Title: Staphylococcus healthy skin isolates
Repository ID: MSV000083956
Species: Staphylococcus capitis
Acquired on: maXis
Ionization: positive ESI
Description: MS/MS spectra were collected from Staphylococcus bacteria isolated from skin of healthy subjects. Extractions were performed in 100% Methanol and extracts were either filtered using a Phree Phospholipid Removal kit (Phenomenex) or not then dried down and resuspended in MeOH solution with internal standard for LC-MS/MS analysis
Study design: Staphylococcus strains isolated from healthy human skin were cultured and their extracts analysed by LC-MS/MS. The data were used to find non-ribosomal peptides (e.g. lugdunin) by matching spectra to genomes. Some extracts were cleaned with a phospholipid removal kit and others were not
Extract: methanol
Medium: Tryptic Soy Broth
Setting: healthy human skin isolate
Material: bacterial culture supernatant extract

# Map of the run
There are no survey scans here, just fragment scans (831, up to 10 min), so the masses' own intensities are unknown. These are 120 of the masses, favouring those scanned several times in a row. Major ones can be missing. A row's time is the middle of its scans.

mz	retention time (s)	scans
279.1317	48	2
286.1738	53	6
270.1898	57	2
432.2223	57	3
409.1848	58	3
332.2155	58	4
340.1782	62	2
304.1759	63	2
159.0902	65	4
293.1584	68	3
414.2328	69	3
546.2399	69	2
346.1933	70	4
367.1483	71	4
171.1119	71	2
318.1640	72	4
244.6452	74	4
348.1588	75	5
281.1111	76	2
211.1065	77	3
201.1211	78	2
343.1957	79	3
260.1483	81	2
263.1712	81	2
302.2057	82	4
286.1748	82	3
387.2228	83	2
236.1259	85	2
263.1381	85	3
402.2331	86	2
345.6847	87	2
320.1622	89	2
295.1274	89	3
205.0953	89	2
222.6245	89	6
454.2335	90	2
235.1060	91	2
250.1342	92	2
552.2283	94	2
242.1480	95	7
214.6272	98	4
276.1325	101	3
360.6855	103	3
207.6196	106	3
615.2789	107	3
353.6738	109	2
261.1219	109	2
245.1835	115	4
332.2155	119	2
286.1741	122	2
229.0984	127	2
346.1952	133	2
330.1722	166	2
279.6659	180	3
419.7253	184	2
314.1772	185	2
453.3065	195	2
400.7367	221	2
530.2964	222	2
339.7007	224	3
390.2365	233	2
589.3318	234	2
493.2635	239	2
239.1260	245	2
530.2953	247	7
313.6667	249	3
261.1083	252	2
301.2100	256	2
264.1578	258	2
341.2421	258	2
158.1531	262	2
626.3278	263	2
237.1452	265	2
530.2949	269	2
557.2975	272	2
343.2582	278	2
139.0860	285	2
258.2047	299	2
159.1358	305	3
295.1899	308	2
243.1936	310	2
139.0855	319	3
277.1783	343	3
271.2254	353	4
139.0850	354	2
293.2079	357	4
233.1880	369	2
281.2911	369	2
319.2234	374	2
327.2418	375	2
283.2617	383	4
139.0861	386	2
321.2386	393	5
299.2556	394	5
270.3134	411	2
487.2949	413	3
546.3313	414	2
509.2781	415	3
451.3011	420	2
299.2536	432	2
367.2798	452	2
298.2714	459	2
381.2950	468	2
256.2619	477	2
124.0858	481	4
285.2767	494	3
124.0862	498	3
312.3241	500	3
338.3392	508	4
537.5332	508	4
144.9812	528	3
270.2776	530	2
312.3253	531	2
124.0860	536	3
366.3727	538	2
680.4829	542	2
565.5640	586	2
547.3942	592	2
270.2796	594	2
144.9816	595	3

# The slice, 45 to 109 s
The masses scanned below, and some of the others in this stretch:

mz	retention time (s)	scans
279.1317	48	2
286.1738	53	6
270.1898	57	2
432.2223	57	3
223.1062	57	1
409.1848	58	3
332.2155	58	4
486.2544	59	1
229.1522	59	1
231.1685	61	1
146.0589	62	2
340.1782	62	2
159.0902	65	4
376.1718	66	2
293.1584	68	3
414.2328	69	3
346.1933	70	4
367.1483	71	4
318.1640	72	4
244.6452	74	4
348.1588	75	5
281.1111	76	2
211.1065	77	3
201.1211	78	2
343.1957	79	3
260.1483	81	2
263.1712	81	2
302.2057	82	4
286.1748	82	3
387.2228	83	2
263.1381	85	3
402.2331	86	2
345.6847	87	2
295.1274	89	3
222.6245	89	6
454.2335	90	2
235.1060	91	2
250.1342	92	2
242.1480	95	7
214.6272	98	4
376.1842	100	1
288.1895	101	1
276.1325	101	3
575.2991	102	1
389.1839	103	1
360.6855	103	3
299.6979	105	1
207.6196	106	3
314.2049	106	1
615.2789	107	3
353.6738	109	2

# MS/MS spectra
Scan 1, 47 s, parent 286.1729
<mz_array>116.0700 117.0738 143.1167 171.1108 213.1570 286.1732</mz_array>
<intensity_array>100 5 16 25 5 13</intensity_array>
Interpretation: Likely formula C13H23N3O4 ([M+H]+, ion C13H24N3O4+). Class: Carboxylic acids and derivatives.
Peak assignments: m/z 286.1732 precursor; m/z 213.1570 C11H21N2O2+ (loss of C2H3NO2); m/z 171.1108 C8H15N2O2+ (loss of C5H9NO2); m/z 143.1167 C7H15N2O+ (loss of C6H9NO3); m/z 116.0700 C5H10NO2+ (loss of C8H14N2O2)
Possible structures for C13H23N3O4 [M+H]+ (probability): 0.14 Gly-Leu-Pro, CC(C)CC(NC(=O)CN)C(=O)N1CCCC1C(=O)O; 0.09 Ala-Val-Pro, CC(N)C(=O)NC(C(=O)N1CCCC1C(=O)O)C(C)C; 0.06 Gly-Ile-Pro, CCC(C)C(NC(=O)CN)C(=O)N1CCCC1C(=O)O; 0.06 CC(C)CC(N)C(=O)NCC(=O)N1CCCC1C(=O)O; 0.03 Val-Ala-Pro, CC(NC(=O)C(N)C(C)C)C(=O)N1CCCC1C(=O)O; 0.62 not listed

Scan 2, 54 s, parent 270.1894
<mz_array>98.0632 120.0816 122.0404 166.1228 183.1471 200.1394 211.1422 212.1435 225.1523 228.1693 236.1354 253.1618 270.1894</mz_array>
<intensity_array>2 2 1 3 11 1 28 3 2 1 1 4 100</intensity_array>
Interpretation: Likely formula C12H23N5O2 ([M+H]+, ion C12H24N5O2+).
Peak assignments: m/z 270.1894 precursor; m/z 228.1693 C11H22N3O2+ (loss of CH2N2); m/z 200.1394 C9H18N3O2+ (loss of C3H6N2); m/z 166.1228 C10H16NO+ (loss of C2H8N4O); m/z 120.0816 C8H10N+ (loss of C4H14N4O2)
Possible structures for C12H23N5O2 [M+H]+ (probability): 0.36 cyclo(L-Leu-Arg), CC(C)CC1NC(=O)C(CCCNC(=N)N)NC1=O; 0.08 CCC(C)C1NC(=O)C(CCCNC(=N)N)NC1=O (in silico); 0.56 not listed

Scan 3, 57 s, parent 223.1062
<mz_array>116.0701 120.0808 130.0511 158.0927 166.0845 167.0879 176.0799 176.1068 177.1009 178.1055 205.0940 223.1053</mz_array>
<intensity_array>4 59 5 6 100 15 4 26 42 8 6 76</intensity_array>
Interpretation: C11H14N2O3, [M+H]+: Glycyl-L-phenylalanine or an isomer (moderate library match). NCC(=O)NC(Cc1ccccc1)C(=O)O.
Peak assignments: m/z 223.1053 precursor; m/z 177.1009 C10H13N2O+ (loss of CH2O2); m/z 166.0845 C9H12NO2+ (loss of C2H3NO); m/z 120.0808 C8H10N+ (loss of C3H5NO3)

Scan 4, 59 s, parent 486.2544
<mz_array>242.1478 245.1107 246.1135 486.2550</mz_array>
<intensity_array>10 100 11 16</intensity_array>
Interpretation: Composition C21H36N5O8+; not identified further.

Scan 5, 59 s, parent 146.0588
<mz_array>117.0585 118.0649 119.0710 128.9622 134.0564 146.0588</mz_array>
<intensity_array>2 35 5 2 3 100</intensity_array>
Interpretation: Composition C9H8NO+; not identified further.
Peak assignments: m/z 146.0588 precursor; m/z 118.0649 C8H8N+ (loss of CO)

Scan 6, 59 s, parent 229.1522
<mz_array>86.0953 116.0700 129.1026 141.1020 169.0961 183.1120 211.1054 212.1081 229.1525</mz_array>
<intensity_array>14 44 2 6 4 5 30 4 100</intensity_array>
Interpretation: Composition C11H21N2O3+; not identified further. Class: Carboxylic acids and derivatives. May be an in-source fragment.
Peak assignments: m/z 229.1525 precursor; m/z 183.1120 C9H15N2O2+ (loss of C2H6O); m/z 169.0961 C8H13N2O2+ (loss of C3H8O); m/z 141.1020 C7H13N2O+ (loss of C4H8O2); m/z 129.1026 C6H13N2O+ (loss of C5H8O2); m/z 116.0700 C5H10NO2+ (loss of C6H11NO); m/z 86.0953 C5H12N+ (loss of C6H9NO3)

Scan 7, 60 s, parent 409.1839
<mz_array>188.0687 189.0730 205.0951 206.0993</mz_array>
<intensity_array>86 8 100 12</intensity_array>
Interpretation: Composition C22H25N4O4+; not identified further.

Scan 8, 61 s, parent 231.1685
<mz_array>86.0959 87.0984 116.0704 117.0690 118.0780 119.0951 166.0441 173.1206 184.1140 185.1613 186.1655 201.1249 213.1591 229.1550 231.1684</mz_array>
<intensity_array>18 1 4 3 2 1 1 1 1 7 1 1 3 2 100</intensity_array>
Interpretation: Likely formula C11H22N2O3 ([M+H]+, ion C11H23N2O3+).
Peak assignments: m/z 231.1684 precursor; m/z 213.1591 C11H21N2O2+ (loss of H2O); m/z 201.1249 C9H17N2O3+ (loss of C2H6); m/z 117.0690 C9H9+; m/z 116.0704 C5H10NO2+ (loss of C6H13NO); m/z 86.0959 C5H12N+ (loss of C6H11NO3)

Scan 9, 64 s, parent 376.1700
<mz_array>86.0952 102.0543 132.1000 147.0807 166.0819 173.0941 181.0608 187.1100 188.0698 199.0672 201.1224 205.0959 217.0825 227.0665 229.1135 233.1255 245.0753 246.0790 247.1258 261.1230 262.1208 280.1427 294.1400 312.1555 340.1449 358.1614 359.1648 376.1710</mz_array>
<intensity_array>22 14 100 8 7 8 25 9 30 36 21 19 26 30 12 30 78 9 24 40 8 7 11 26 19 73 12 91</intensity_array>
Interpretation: Likely formula C15H25N3O8 ([M+H]+, ion C15H26N3O8+).
Peak assignments: m/z 376.1710 precursor; m/z 358.1614 C15H24N3O7+ (loss of H2O); m/z 312.1555 C14H22N3O5+ (loss of CH2O2 + H2O); m/z 262.1208 C13H16N3O3+; m/z 261.1230 C14H17N2O3+; m/z 247.1258 C10H19N2O5+ (loss of C5H7NO3); m/z 245.0753 C9H13N2O6+ (loss of C6H13NO2); m/z 227.0665 C9H11N2O5+ (loss of C6H15NO3); m/z 217.0825 C8H13N2O5+ (loss of C7H13NO3); m/z 205.0959 C11H13N2O2+; m/z 201.1224 C9H17N2O3+ (loss of C6H9NO5); m/z 188.0698 C11H10NO2+; m/z 181.0608 C8H9N2O3+ (loss of C7H17NO5); m/z 166.0819 C4H12N3O4+; m/z 147.0807 C10H11O+; m/z 132.1000 C6H14NO2+; m/z 102.0543 C4H8NO2+; m/z 86.0952 C5H12N+

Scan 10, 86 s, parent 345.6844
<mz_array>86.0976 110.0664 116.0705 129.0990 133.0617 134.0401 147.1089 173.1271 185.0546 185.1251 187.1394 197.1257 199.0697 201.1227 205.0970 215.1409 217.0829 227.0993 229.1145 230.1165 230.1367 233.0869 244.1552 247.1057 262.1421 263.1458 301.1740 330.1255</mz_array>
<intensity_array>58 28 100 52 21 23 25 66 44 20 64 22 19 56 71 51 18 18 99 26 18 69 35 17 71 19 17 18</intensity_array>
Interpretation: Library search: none. No formula scored well. Fragments with one fitting formula: 116.0705 C5H10NO2+, 86.0976 C5H12N+. Often a marker: 86.0976 (leucine or isoleucine immonium); isomers are possible.

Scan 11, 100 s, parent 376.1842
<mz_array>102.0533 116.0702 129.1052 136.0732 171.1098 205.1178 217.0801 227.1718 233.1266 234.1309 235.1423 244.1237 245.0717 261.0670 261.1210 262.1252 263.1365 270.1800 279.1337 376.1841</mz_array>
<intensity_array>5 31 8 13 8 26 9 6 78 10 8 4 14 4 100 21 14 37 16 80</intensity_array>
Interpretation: [M+H]+ of C19H25N3O5; a weak lead is Pro-Tyr-Pro, O=C(NC(Cc1ccc(O)cc1)C(=O)N1CCCC1C(=O)O)C1CCCN1 or something close to it.
Peak assignments: m/z 376.1841 precursor; m/z 279.1337 C14H19N2O4+ (loss of C5H7NO); m/z 263.1365 C14H19N2O3+ (loss of C5H7NO2); m/z 261.1210 C14H17N2O3+ (loss of C5H9NO2); m/z 245.0717 C16H9N2O+; m/z 235.1423 C13H19N2O2+ (loss of C6H7NO3); m/z 233.1266 C13H17N2O2+ (loss of C6H9NO3); m/z 217.0801 C8H13N2O5+ (loss of C11H13N); m/z 205.1178 C8H17N2O4+ (loss of C11H9NO); m/z 116.0702 C5H10NO2+; m/z 102.0533 C4H8NO2+

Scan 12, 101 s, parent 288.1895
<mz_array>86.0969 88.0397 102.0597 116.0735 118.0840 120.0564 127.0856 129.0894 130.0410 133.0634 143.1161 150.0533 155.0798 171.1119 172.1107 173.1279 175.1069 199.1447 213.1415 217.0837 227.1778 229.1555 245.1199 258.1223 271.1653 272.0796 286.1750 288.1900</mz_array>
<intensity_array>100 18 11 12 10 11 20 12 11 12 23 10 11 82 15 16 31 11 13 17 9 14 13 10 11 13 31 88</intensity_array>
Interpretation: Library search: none. Formula candidates: C13H26N3O4+ 0.82. Top candidate: [M+H]+ of C13H25N3O4. If C13H26N3O4+: fragments: 271.1653 C13H23N2O4+, 229.1555 C11H21N2O3+, 199.1447 C10H19N2O2+, 175.1069 C7H15N2O3+, 173.1279 C8H17N2O2+, 172.1107 C12H14N+, 171.1119 C8H15N2O2+, 155.0798 C7H11N2O2+, 150.0533 C8H8NO2+, 143.1161 C7H15N2O+, 127.0856 C6H11N2O+, 120.0564 C6H6N3+, 88.0397 C3H6NO2+, 86.0969 C5H12N+. Precursor loses NH3 to 271.1653.

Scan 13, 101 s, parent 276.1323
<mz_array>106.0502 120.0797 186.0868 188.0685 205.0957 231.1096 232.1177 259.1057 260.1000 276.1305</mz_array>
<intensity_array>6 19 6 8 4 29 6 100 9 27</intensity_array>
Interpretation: [M+H]+ of C14H17N3O3; a weak lead is Cyclo(S-Phe-S-Gln), NC(=O)CCC1NC(=O)C(Cc2ccccc2)NC1=O or something close to it.
Peak assignments: m/z 260.1000 C13H14N3O3+ (loss of CH4); m/z 259.1057 C14H15N2O3+ (loss of NH3); m/z 205.0957 C11H13N2O2+ (loss of C3H5NO); m/z 188.0685 C11H10NO2+ (loss of C3H8N2O); m/z 186.0868 C7H12N3O3+ (loss of C7H6); m/z 120.0797 C8H10N+ (loss of C6H8N2O3); m/z 106.0502 C3H8NO3+ (loss of C11H10N2)

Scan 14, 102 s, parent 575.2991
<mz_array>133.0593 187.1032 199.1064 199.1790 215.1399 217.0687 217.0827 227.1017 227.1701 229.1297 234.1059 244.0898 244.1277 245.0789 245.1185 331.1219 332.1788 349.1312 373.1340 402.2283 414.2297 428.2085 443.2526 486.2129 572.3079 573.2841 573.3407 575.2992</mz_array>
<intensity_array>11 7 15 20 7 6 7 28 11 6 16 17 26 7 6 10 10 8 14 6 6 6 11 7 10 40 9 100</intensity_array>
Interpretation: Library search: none. No formula scored well.

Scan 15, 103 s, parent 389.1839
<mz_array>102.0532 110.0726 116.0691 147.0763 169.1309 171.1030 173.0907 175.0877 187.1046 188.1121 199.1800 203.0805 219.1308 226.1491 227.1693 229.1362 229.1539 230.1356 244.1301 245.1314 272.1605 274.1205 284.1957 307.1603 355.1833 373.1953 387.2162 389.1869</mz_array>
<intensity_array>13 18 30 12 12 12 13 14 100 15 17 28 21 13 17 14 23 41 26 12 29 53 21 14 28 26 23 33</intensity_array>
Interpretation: Likely formula C16H28N4O5S ([M+H]+, ion C16H29N4O5S+). This scan alone may not settle the call.
Peak assignments: m/z 389.1869 precursor; m/z 284.1957 C14H26N3O3+ (loss of C2H3NO2S); m/z 272.1605 C12H22N3O4+ (loss of C4H7NOS); m/z 230.1356 C11H20NO4+ (loss of C5H9N3OS); m/z 229.1539 C11H21N2O3+ (loss of C5H8N2O2S); m/z 229.1362 C11H21N2OS+ (loss of C5H8N2O4); m/z 203.0805 C11H11N2O2+; m/z 199.1800 C11H23N2O+ (loss of C5H6N2O4S); m/z 188.1121 C9H18NOS+; m/z 173.0907 C7H13N2O3+; m/z 171.1030 C9H15O3+; m/z 147.0763 C5H11N2O3+

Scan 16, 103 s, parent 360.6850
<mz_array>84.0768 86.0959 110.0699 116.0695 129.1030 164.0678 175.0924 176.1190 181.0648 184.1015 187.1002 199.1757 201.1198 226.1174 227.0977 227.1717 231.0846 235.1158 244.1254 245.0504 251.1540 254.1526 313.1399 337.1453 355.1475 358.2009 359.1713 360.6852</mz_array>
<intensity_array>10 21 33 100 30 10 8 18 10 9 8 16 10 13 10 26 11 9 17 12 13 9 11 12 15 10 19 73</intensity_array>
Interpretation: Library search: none. No formula scored well. Fragments with one fitting formula: 116.0695 C5H10NO2+, 86.0959 C5H12N+. Often a marker: 86.0959 (leucine or isoleucine immonium); isomers are possible.

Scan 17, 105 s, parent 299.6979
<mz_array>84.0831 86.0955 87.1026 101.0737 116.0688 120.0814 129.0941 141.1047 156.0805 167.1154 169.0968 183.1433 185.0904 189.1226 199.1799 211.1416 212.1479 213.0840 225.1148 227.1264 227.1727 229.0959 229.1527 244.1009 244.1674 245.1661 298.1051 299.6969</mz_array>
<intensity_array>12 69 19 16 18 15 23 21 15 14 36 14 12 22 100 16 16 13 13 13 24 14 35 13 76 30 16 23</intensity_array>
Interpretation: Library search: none. No formula scored well. Fragments with one fitting formula: 86.0955 C5H12N+. Often a marker: 86.0955 (leucine or isoleucine immonium); isomers are possible.

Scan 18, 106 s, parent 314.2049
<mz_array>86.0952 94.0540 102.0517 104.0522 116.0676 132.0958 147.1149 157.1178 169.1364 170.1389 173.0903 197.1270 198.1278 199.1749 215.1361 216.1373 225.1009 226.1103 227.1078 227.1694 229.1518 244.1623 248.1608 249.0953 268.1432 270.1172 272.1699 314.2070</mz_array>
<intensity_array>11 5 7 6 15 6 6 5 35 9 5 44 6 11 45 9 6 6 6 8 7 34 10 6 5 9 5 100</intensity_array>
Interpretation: Composition C15H28N3O4+; not identified further. This scan alone may not settle the call.

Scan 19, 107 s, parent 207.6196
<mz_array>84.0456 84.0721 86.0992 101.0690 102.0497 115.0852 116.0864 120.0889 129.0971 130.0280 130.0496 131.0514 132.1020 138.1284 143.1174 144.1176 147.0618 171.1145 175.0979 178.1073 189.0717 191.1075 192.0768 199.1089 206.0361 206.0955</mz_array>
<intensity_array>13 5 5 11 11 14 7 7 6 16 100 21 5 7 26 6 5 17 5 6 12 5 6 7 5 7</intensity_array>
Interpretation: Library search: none. No formula scored well.

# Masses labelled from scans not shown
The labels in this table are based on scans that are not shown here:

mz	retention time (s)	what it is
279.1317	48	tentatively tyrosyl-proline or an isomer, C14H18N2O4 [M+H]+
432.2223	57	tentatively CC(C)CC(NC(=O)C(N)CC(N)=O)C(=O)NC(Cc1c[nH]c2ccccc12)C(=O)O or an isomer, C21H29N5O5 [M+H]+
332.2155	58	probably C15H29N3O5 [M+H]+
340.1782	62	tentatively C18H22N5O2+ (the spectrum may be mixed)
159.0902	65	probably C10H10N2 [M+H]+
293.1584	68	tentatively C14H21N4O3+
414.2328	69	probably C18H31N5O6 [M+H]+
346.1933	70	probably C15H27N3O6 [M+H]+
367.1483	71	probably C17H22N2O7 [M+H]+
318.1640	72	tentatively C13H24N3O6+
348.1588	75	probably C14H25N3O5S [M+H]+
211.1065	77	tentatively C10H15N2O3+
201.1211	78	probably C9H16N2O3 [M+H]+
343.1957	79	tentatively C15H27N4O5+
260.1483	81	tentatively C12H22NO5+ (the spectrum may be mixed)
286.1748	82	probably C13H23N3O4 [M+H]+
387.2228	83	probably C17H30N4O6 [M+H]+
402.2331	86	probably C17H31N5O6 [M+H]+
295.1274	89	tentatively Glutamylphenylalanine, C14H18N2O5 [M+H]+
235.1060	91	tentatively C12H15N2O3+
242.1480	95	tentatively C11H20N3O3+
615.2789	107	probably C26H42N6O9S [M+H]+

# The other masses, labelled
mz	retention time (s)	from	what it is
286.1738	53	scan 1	probably C13H23N3O4 [M+H]+
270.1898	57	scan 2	probably C12H23N5O2 [M+H]+
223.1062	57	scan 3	tentatively Glycyl-L-phenylalanine or an isomer, C11H14N2O3 [M+H]+
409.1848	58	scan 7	C22H25N4O4+
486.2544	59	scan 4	C21H36N5O8+
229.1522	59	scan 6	C11H21N2O3+
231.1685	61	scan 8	probably C11H22N2O3 [M+H]+
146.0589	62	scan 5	C9H8NO+
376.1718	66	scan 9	probably C15H25N3O8 [M+H]+
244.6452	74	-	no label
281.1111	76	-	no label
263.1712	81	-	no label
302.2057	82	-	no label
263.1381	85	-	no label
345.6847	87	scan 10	no label
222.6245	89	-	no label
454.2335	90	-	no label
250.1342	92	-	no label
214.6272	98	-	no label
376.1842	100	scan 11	tentatively Pro-Tyr-Pro or an isomer, C19H25N3O5 [M+H]+
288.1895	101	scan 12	no label
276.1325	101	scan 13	tentatively Cyclo(S-Phe-S-Gln) or an isomer, C14H17N3O3 [M+H]+
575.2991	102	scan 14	no label
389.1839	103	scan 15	probably C16H28N4O5S [M+H]+
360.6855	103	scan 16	no label
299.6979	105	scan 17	no label
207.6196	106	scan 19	no label
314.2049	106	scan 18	probably C15H28N3O4+
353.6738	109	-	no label